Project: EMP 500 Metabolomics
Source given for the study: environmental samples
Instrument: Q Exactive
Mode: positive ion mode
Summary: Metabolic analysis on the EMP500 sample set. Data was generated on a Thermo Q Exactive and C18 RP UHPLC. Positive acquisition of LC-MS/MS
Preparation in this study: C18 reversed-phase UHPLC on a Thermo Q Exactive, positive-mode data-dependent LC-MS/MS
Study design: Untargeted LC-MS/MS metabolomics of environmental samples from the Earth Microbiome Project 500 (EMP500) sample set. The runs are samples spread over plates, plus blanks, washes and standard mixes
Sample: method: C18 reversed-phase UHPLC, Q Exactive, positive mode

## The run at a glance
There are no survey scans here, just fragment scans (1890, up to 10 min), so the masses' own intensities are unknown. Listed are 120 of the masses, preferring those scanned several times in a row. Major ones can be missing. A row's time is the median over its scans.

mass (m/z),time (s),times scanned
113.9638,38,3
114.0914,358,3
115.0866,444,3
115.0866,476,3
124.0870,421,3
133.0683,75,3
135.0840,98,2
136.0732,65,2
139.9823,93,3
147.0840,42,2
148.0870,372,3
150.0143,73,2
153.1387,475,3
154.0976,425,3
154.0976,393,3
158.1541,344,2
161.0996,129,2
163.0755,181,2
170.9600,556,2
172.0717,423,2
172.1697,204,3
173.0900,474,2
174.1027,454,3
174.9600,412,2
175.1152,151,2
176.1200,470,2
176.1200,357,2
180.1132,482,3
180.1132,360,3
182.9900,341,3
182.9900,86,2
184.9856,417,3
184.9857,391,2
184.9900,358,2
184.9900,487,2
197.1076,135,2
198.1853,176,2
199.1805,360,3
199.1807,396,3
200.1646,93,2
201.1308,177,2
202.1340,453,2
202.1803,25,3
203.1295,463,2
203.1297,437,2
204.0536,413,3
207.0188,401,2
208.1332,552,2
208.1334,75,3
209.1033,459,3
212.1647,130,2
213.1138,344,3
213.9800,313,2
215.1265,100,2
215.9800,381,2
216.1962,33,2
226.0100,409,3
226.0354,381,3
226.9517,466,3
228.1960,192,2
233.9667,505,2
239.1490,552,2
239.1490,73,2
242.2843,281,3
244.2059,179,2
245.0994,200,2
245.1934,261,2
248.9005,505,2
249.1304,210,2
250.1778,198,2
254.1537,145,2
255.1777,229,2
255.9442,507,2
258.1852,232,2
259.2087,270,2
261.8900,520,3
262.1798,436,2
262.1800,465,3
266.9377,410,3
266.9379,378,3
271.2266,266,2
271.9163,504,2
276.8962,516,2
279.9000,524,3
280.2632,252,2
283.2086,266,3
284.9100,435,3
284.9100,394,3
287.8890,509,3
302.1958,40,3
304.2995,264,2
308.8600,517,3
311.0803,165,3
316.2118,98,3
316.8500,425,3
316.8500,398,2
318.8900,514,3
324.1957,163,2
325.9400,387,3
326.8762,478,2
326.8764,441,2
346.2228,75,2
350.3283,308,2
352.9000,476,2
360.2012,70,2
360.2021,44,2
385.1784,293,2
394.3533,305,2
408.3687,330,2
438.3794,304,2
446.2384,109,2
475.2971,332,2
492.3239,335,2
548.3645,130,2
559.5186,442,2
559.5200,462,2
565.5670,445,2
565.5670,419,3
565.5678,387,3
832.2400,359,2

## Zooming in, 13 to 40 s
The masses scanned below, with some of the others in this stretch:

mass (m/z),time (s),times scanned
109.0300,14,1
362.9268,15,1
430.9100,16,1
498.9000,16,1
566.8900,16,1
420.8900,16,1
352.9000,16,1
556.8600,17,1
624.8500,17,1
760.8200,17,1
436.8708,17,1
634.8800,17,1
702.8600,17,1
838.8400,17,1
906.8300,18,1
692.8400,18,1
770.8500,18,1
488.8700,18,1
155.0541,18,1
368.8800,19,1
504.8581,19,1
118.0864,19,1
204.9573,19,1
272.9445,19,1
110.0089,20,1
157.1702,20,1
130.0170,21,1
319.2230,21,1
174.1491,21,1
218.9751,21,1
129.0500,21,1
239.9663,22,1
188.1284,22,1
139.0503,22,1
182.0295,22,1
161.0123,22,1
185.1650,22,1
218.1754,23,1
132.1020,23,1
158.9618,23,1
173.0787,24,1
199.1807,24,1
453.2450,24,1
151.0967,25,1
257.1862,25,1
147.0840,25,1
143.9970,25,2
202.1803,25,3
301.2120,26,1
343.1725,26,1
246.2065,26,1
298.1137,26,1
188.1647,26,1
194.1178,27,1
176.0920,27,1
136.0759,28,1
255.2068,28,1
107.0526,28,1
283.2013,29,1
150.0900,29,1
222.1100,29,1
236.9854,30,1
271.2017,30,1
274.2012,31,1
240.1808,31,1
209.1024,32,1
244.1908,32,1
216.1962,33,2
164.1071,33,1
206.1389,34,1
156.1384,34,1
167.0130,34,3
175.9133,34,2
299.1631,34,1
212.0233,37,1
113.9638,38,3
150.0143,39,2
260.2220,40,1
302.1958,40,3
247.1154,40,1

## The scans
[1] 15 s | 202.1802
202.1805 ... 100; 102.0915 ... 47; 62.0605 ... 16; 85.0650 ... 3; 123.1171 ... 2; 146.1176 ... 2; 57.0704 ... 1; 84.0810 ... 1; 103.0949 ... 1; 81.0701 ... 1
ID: Neutral formula C11H23NO2 ([M+H]+); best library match 4-Hydroxy-1-(2-hydroxyethyl)-2,2,6,6-tetramethylpiperidine, SMILES CC1(C)CC(O)CC(C)(C)N1CCO. Regioisomers cannot be ruled out by MS2.
Peak assignments: 202.1805 C11H24NO2+ precursor | 146.1176 C7H16NO2+ (loss of C4H8) | 123.1171 C9H15+ | 102.0915 C5H12NO+ | 85.0650 C5H9O+ | 84.0810 C5H10N+ tetrahydropyridinium (piperidine type) | 81.0701 C6H9+ | 62.0605 C2H8NO+

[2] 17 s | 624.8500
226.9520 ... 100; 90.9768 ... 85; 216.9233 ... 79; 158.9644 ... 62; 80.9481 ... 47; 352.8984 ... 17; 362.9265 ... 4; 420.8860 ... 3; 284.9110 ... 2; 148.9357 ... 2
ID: Reads as inorganic or metal-containing ion. (p = 0.80)

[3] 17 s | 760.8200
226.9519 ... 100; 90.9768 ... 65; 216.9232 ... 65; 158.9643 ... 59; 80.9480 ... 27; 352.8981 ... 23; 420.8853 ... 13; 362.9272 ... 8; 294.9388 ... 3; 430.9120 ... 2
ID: Likely salt cluster ion: C10H10O20ClNa12+. (p = 0.74)

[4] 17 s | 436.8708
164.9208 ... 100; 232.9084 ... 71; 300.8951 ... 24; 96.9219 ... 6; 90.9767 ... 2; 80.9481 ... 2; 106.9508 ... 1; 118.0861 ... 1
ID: Reads as inorganic or metal-containing ion. (p = 0.80)

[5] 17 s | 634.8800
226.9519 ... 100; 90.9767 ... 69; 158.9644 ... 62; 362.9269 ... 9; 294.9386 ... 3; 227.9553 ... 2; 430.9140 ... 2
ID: Reads as salt cluster ion. (p = 0.80)

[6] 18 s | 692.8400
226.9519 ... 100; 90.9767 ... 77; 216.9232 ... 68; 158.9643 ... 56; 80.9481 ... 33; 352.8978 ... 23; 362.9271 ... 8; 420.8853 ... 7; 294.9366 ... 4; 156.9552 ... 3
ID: Reads as inorganic or metal-containing ion. (p = 0.80)

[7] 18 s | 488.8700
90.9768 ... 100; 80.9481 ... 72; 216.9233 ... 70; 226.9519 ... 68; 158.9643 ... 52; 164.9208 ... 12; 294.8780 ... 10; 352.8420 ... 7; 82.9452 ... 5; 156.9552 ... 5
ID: Reads as inorganic or metal-containing ion. (p = 0.80)

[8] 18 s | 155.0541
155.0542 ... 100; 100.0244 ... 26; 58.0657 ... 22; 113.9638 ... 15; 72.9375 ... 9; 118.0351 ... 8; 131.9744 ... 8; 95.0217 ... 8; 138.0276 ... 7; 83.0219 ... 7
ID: Reads as inorganic or metal-containing ion. This scan alone may not settle the call. (p = 0.78)

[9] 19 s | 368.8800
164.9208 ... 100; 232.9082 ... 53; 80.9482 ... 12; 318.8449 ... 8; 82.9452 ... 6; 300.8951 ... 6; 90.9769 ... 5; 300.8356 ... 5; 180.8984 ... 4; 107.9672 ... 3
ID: Reads as inorganic or metal-containing ion. This scan alone may not settle the call. (p = 0.65)

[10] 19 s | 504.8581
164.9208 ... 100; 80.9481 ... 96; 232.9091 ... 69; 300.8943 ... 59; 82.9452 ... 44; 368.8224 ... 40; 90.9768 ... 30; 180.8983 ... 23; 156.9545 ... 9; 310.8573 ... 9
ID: Reads as inorganic or metal-containing ion. (p = 0.65)

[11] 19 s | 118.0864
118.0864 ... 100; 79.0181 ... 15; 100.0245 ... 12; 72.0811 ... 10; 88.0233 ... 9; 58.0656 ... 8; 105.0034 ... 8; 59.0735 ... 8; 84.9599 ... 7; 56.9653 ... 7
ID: Ion formula probably C5H12NO2+.

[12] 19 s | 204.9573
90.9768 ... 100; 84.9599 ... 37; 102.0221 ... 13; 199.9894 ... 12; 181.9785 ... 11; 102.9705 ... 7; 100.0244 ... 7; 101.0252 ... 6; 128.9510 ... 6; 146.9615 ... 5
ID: Reads as inorganic or metal-containing ion. This scan alone may not settle the call. (p = 0.78)

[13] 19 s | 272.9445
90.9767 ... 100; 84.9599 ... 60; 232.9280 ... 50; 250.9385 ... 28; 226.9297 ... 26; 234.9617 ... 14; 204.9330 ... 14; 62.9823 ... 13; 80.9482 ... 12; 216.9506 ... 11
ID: Reads as inorganic or metal-containing ion. (p = 0.80)

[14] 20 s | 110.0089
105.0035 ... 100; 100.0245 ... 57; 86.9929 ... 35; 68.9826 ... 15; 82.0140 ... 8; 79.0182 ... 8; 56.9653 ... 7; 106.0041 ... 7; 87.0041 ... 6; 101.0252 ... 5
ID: Likely magnesium adduct ion: MgC3H4NO2+. (p = 0.88)

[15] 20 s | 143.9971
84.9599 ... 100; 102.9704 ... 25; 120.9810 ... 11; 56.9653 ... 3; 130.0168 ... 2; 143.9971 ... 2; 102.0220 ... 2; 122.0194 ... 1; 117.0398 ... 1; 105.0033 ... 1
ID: Reads as inorganic or metal-containing ion. (p = 0.80)

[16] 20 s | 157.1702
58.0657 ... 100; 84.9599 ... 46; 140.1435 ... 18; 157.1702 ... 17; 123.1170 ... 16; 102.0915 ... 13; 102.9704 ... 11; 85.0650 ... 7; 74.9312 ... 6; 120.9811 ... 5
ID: Tentatively 4-Amino-2,2,6,6-tetramethylpyridine, CC1(C)CC(N)CC(C)(C)N1 (C9H20N2, [M+H]+). (p = 0.64).
Peak assignments: 157.1702 C9H21N2+ precursor | 140.1435 C9H18N+ (loss of NH3) | 58.0657 C3H8N+ (loss of C6H13N)
Chance of each structure for C9H20N2 [M+H]+: 4-Amino-2,2,6,6-tetramethylpyridine, CC1(C)CC(N)CC(C)(C)N1, p=0.64 | none of these, p=0.36

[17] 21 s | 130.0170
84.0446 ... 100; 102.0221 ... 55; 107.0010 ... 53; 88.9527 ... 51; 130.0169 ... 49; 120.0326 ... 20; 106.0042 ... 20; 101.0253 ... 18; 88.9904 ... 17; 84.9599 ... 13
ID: Mass differences fit CO to 102.0221, C2H7N to 84.9599. Formula: undetermined. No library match.

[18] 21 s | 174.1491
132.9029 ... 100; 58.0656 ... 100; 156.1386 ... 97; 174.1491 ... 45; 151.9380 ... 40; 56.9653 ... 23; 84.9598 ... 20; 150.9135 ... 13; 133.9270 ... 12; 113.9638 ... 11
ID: Ion C9H20NO2+, likely [M+H]+ of C9H19NO2; structure open.

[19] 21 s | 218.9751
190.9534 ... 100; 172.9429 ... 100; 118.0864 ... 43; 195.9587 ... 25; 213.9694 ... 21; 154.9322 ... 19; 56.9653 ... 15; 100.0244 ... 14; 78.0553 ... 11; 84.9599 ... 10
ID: Reads as inorganic or metal-containing ion. (p = 0.80)

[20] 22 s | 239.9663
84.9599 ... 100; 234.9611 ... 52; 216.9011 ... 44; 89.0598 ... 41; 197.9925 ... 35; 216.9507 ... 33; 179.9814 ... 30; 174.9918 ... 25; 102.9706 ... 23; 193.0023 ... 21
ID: Reads as inorganic or metal-containing ion. (p = 0.65)

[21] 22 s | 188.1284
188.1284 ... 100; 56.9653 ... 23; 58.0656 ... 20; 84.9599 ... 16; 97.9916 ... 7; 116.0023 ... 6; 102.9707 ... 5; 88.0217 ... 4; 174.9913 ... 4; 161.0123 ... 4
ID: Ion formula probably C9H18NO3+.

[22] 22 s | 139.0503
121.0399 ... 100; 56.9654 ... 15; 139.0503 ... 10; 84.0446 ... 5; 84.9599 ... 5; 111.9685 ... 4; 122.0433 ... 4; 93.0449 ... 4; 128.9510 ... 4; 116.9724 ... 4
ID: Ion C6H7N2O2+, likely [M+H]+ of C6H6N2O2; structure open. (p = 0.98).
Peak assignments: 139.0503 C6H7N2O2+ precursor | 121.0399 C6H5N2O+ (loss of H2O) | 84.0446 C4H6NO+ (loss of C2HNO)
Chance of each structure for C6H6N2O2 [M+H]+: Urocanic acid, O=C(O)C=Cc1cnc[nH]1, p=0.28 | 2-methanimidoyl-1H-pyrrole-3-carboxylic acid, N=Cc1[nH]ccc1C(=O)O, p=0.05 | 2-aminonicotinic acid, Nc1ncccc1C(=O)O, p=0.05 | none of these, p=0.62

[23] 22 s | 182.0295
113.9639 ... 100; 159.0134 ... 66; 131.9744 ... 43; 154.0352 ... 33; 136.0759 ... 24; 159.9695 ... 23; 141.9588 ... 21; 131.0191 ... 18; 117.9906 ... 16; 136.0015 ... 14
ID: Mass differences fit CO to 154.0352. Formula: undetermined. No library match.

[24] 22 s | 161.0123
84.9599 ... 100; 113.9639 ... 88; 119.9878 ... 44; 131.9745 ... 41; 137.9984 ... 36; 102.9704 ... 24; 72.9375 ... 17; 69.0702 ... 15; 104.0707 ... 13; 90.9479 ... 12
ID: Reads as inorganic or metal-containing ion. (p = 0.80)

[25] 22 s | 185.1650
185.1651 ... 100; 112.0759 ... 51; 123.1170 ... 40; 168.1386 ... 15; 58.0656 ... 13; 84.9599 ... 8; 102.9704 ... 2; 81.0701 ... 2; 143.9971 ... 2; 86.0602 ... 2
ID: The ion is C10H21N2O+. (p = 1.00).
Peak assignments: 185.1651 C10H21N2O+ precursor | 168.1386 C10H18NO+ (loss of NH3) | 123.1170 C9H15+ (loss of CH6N2O) | 112.0759 C6H10NO+ (loss of C4H11N) | 58.0656 C3H8N+

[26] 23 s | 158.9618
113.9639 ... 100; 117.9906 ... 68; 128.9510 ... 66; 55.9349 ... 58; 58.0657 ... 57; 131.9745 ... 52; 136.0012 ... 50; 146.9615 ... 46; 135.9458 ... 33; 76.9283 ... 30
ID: Reads as salt cluster ion. (p = 0.80)

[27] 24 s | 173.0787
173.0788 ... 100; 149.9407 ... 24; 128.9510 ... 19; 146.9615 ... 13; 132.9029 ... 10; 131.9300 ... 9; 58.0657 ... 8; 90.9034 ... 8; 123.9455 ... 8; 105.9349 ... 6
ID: The ion is C6H14NaO4+. This ion alone may not settle the call.

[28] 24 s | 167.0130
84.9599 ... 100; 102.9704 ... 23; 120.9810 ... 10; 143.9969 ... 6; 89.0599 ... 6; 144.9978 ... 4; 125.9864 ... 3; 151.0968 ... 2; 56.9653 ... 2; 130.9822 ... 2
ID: Reads as inorganic or metal-containing ion. (p = 0.80)

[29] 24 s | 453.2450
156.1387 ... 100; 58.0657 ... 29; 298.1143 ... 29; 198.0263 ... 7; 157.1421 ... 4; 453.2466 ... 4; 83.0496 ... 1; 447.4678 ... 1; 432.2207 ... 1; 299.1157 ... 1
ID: Fragments with one fitting formula: 58.0657 C3H8N+. Formula candidates: C19H37N2O10+, score 0.09. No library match.

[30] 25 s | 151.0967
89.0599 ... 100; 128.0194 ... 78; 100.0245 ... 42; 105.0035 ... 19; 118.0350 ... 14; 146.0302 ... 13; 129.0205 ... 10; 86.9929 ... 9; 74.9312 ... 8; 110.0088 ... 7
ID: Ion C6H15O4+, likely [M+H]+ of C6H14O4; structure open. Much of the strong signal is not assigned to this ion.

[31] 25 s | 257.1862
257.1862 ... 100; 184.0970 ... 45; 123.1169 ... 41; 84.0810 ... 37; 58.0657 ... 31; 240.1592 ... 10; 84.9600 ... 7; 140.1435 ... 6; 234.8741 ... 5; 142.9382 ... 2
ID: [M+H]+ of C13H24N2O3, probably CC1(C)CC(NC(=O)CCC(=O)O)CC(C)(C)N1. (p = 0.71).
Peak assignments: 257.1862 C13H25N2O3+ precursor | 240.1592 C13H22NO3+ (loss of NH3) | 184.0970 C9H14NO3+ (loss of C4H11N) | 140.1435 C9H18N+ (piece *C1CC(C)(C)NC(C)(C)C1) | 123.1169 C9H15+ | 84.0810 C5H10N+ tetrahydropyridinium (piperidine type) | 58.0657 C3H8N+
Chance of each structure for C13H24N2O3 [M+H]+: CC1(C)CC(NC(=O)CCC(=O)O)CC(C)(C)N1, p=0.71 | none of these, p=0.29

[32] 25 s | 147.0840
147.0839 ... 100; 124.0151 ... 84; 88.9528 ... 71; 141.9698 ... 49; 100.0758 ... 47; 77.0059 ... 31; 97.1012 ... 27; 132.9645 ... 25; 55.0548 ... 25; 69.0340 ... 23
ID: Ion formula probably C7H15OS+. Much of the strong signal is not assigned to this ion.

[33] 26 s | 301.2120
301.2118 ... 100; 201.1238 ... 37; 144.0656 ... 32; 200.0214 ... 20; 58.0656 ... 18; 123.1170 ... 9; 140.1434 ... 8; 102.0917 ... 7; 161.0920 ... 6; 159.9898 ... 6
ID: Fragments with one fitting formula: 161.0920 C6H13N2O3+, 144.0656 C6H10NO3+, 140.1434 C9H18N+, 123.1170 C9H15+, 58.0656 C3H8N+. Formula: undetermined. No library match.

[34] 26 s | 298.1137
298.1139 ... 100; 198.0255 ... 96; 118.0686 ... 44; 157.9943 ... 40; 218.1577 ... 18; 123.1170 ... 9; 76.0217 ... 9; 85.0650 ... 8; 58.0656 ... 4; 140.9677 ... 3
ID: Ion formula probably C11H16N5O5+. This scan alone may not settle the call. (p = 0.64).
Peak assignments: 298.1139 C11H16N5O5+ precursor | 198.0255 C5H4N5O4+ | 85.0650 C5H9O+ | 58.0656 C3H8N+

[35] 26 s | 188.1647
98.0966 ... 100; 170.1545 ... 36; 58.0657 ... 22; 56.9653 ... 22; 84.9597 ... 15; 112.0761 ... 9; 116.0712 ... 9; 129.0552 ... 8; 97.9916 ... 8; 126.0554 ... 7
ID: Ion C10H22NO2+, likely [M+H]+ of C10H21NO2; structure open. (p = 0.84).
Peak assignments: 170.1545 C10H20NO+ (loss of H2O) | 116.0712 C5H10NO2+ (loss of C5H12) | 98.0966 C6H12N+ (loss of C4H10O2) | 58.0657 C3H8N+

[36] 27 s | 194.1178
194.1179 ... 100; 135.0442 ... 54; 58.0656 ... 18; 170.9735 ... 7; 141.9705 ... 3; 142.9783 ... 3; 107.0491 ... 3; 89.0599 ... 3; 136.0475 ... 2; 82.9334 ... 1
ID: Ion C11H16NO2+, likely [M]+ of C11H16NO2; structure open. (p = 0.86).
Peak assignments: 194.1179 C11H16NO2+ precursor | 135.0442 C8H7O2+ (loss of C3H9N) | 107.0491 C7H7O+ (loss of C4H9NO) | 58.0656 C3H8N+
Chance of each structure for C11H16NO2 [M]+: (4-carboxyphenyl)methyl-trimethylazanium, C[N+](C)(C)Cc1ccc(C(=O)O)cc1, p=0.57 | (3-carboxyphenyl)methyl-trimethylazanium, C[N+](C)(C)Cc1cccc(C(=O)O)c1, p=0.06 | none of these, p=0.37

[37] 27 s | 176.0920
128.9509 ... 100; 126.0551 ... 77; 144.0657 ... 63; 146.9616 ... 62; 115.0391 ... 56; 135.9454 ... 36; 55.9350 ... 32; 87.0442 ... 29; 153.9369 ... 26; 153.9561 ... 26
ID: Ion C7H14NO4+, likely [M+H]+ of C7H13NO4; structure open. Much of the strong signal is not assigned to this ion.

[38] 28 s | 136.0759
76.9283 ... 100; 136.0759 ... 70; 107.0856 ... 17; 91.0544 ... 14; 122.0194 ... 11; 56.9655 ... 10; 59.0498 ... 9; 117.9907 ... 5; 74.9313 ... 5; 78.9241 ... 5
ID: Ion formula probably C8H10NO+.

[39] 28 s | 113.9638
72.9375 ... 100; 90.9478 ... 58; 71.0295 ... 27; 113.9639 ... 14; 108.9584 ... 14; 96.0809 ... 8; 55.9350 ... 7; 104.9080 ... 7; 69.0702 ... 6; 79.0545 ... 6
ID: Likely iron adduct ion: FeC2H4NO+. (p = 0.97)

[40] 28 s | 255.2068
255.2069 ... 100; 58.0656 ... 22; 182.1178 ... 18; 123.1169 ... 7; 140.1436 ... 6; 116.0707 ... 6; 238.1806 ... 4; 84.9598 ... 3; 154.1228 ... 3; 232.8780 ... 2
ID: The ion is C14H27N2O2+. (p = 0.99).
Peak assignments: 255.2069 C14H27N2O2+ precursor | 238.1806 C14H24NO2+ (loss of NH3) | 182.1178 C10H16NO2+ (loss of C4H11N) | 154.1228 C9H16NO+ | 140.1436 C9H18N+ | 123.1169 C9H15+ | 116.0707 C5H10NO2+ | 58.0656 C3H8N+

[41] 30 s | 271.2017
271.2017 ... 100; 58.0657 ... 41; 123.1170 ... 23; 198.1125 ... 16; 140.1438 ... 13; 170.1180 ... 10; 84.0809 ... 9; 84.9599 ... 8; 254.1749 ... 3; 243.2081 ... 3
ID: Ion C14H27N2O3+, likely [M+H]+ of C14H26N2O3; structure open. (p = 0.86).
Peak assignments: 271.2017 C14H27N2O3+ precursor | 254.1749 C14H24NO3+ (loss of NH3) | 243.2081 C13H27N2O2+ (loss of CO) | 198.1125 C10H16NO3+ (loss of C4H11N) | 170.1180 C9H16NO2+ | 140.1438 C9H18N+ | 123.1170 C9H15+ | 84.0809 C5H10N+ | 58.0657 C3H8N+

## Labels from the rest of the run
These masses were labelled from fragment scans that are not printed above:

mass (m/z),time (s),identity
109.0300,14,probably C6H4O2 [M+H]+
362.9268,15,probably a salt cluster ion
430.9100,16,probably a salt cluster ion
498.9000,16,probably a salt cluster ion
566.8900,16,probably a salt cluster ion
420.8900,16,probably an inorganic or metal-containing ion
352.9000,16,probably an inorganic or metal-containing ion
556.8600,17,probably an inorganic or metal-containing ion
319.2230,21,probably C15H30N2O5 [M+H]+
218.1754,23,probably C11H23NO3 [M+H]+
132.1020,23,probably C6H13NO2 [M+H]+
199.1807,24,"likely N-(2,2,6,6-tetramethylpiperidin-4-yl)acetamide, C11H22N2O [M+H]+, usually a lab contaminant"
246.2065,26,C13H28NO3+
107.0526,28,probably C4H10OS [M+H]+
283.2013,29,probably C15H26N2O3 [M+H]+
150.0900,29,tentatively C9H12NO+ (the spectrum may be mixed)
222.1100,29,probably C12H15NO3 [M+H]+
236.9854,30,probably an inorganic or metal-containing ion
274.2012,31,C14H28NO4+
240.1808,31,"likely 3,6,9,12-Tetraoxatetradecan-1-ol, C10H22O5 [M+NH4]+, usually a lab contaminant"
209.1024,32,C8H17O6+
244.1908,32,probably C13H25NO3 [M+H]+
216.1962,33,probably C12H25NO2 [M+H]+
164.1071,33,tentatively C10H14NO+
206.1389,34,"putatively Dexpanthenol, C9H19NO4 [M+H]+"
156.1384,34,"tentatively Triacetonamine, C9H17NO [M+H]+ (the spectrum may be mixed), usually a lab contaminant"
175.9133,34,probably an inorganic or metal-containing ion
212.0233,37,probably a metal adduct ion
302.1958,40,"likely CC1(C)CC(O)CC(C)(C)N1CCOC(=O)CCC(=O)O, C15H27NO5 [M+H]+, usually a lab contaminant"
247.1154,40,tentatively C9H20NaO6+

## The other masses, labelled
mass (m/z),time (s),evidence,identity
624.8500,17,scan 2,probably an inorganic or metal-containing ion
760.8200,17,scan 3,probably a salt cluster ion
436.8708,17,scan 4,probably an inorganic or metal-containing ion
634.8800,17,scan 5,probably a salt cluster ion
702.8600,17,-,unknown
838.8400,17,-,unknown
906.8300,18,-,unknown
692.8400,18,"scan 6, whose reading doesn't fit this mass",unknown
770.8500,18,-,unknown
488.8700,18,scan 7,probably an inorganic or metal-containing ion
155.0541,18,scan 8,probably an inorganic or metal-containing ion
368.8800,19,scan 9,probably an inorganic or metal-containing ion
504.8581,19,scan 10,probably an inorganic or metal-containing ion
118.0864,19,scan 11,tentatively C5H12NO2+
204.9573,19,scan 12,probably an inorganic or metal-containing ion
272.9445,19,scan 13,probably an inorganic or metal-containing ion
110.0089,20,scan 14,probably a magnesium adduct ion
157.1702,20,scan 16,"tentatively 4-Amino-2,2,6,6-tetramethylpyridine, C9H20N2 [M+H]+, usually a lab contaminant"
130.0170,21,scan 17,unknown
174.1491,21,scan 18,probably C9H19NO2 [M+H]+
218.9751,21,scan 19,probably an inorganic or metal-containing ion
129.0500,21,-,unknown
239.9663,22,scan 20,probably an inorganic or metal-containing ion
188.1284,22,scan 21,tentatively C9H18NO3+
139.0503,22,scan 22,probably C6H6N2O2 [M+H]+
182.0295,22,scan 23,unknown
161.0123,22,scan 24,probably an inorganic or metal-containing ion
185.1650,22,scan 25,C10H21N2O+
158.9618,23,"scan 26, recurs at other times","probably a salt cluster ion (perhaps background, or a peak's tail)"
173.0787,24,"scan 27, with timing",probably [M+Na]+ of the molecule that gives 151.0967 (C6H14O4)
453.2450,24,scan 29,unknown
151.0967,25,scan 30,probably C6H14O4 [M+H]+ (the spectrum may be mixed)
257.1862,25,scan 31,"likely CC1(C)CC(NC(=O)CCC(=O)O)CC(C)(C)N1, C13H24N2O3 [M+H]+, usually a lab contaminant"
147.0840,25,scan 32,tentatively C7H15OS+ (the spectrum may be mixed)
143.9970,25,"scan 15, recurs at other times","probably an inorganic or metal-containing ion (perhaps background, or a peak's tail)"
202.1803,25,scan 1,"putatively 4-Hydroxy-1-(2-hydroxyethyl)-2,2,6,6-tetramethylpiperidine, C11H23NO2 [M+H]+, usually a lab contaminant"
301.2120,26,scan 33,unknown
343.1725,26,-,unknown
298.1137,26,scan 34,tentatively C11H16N5O5+
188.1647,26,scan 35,probably C10H21NO2 [M+H]+
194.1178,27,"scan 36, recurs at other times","probably C11H16NO2 [M]+ (perhaps background, or a peak's tail)"
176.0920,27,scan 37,probably C7H13NO4 [M+H]+ (the spectrum may be mixed)
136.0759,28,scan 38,tentatively C8H10NO+
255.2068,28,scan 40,C14H27N2O2+
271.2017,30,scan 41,probably C14H26N2O3 [M+H]+
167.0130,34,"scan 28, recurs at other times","probably an inorganic or metal-containing ion (perhaps background, or a peak's tail)"
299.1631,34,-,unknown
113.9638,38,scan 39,probably an iron adduct ion
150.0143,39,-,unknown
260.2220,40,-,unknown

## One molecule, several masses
- At 25 s, 2 masses probably come from one molecule, C6H14O4: 151.0967 [M+H]+ and 173.0787 [M+Na]+.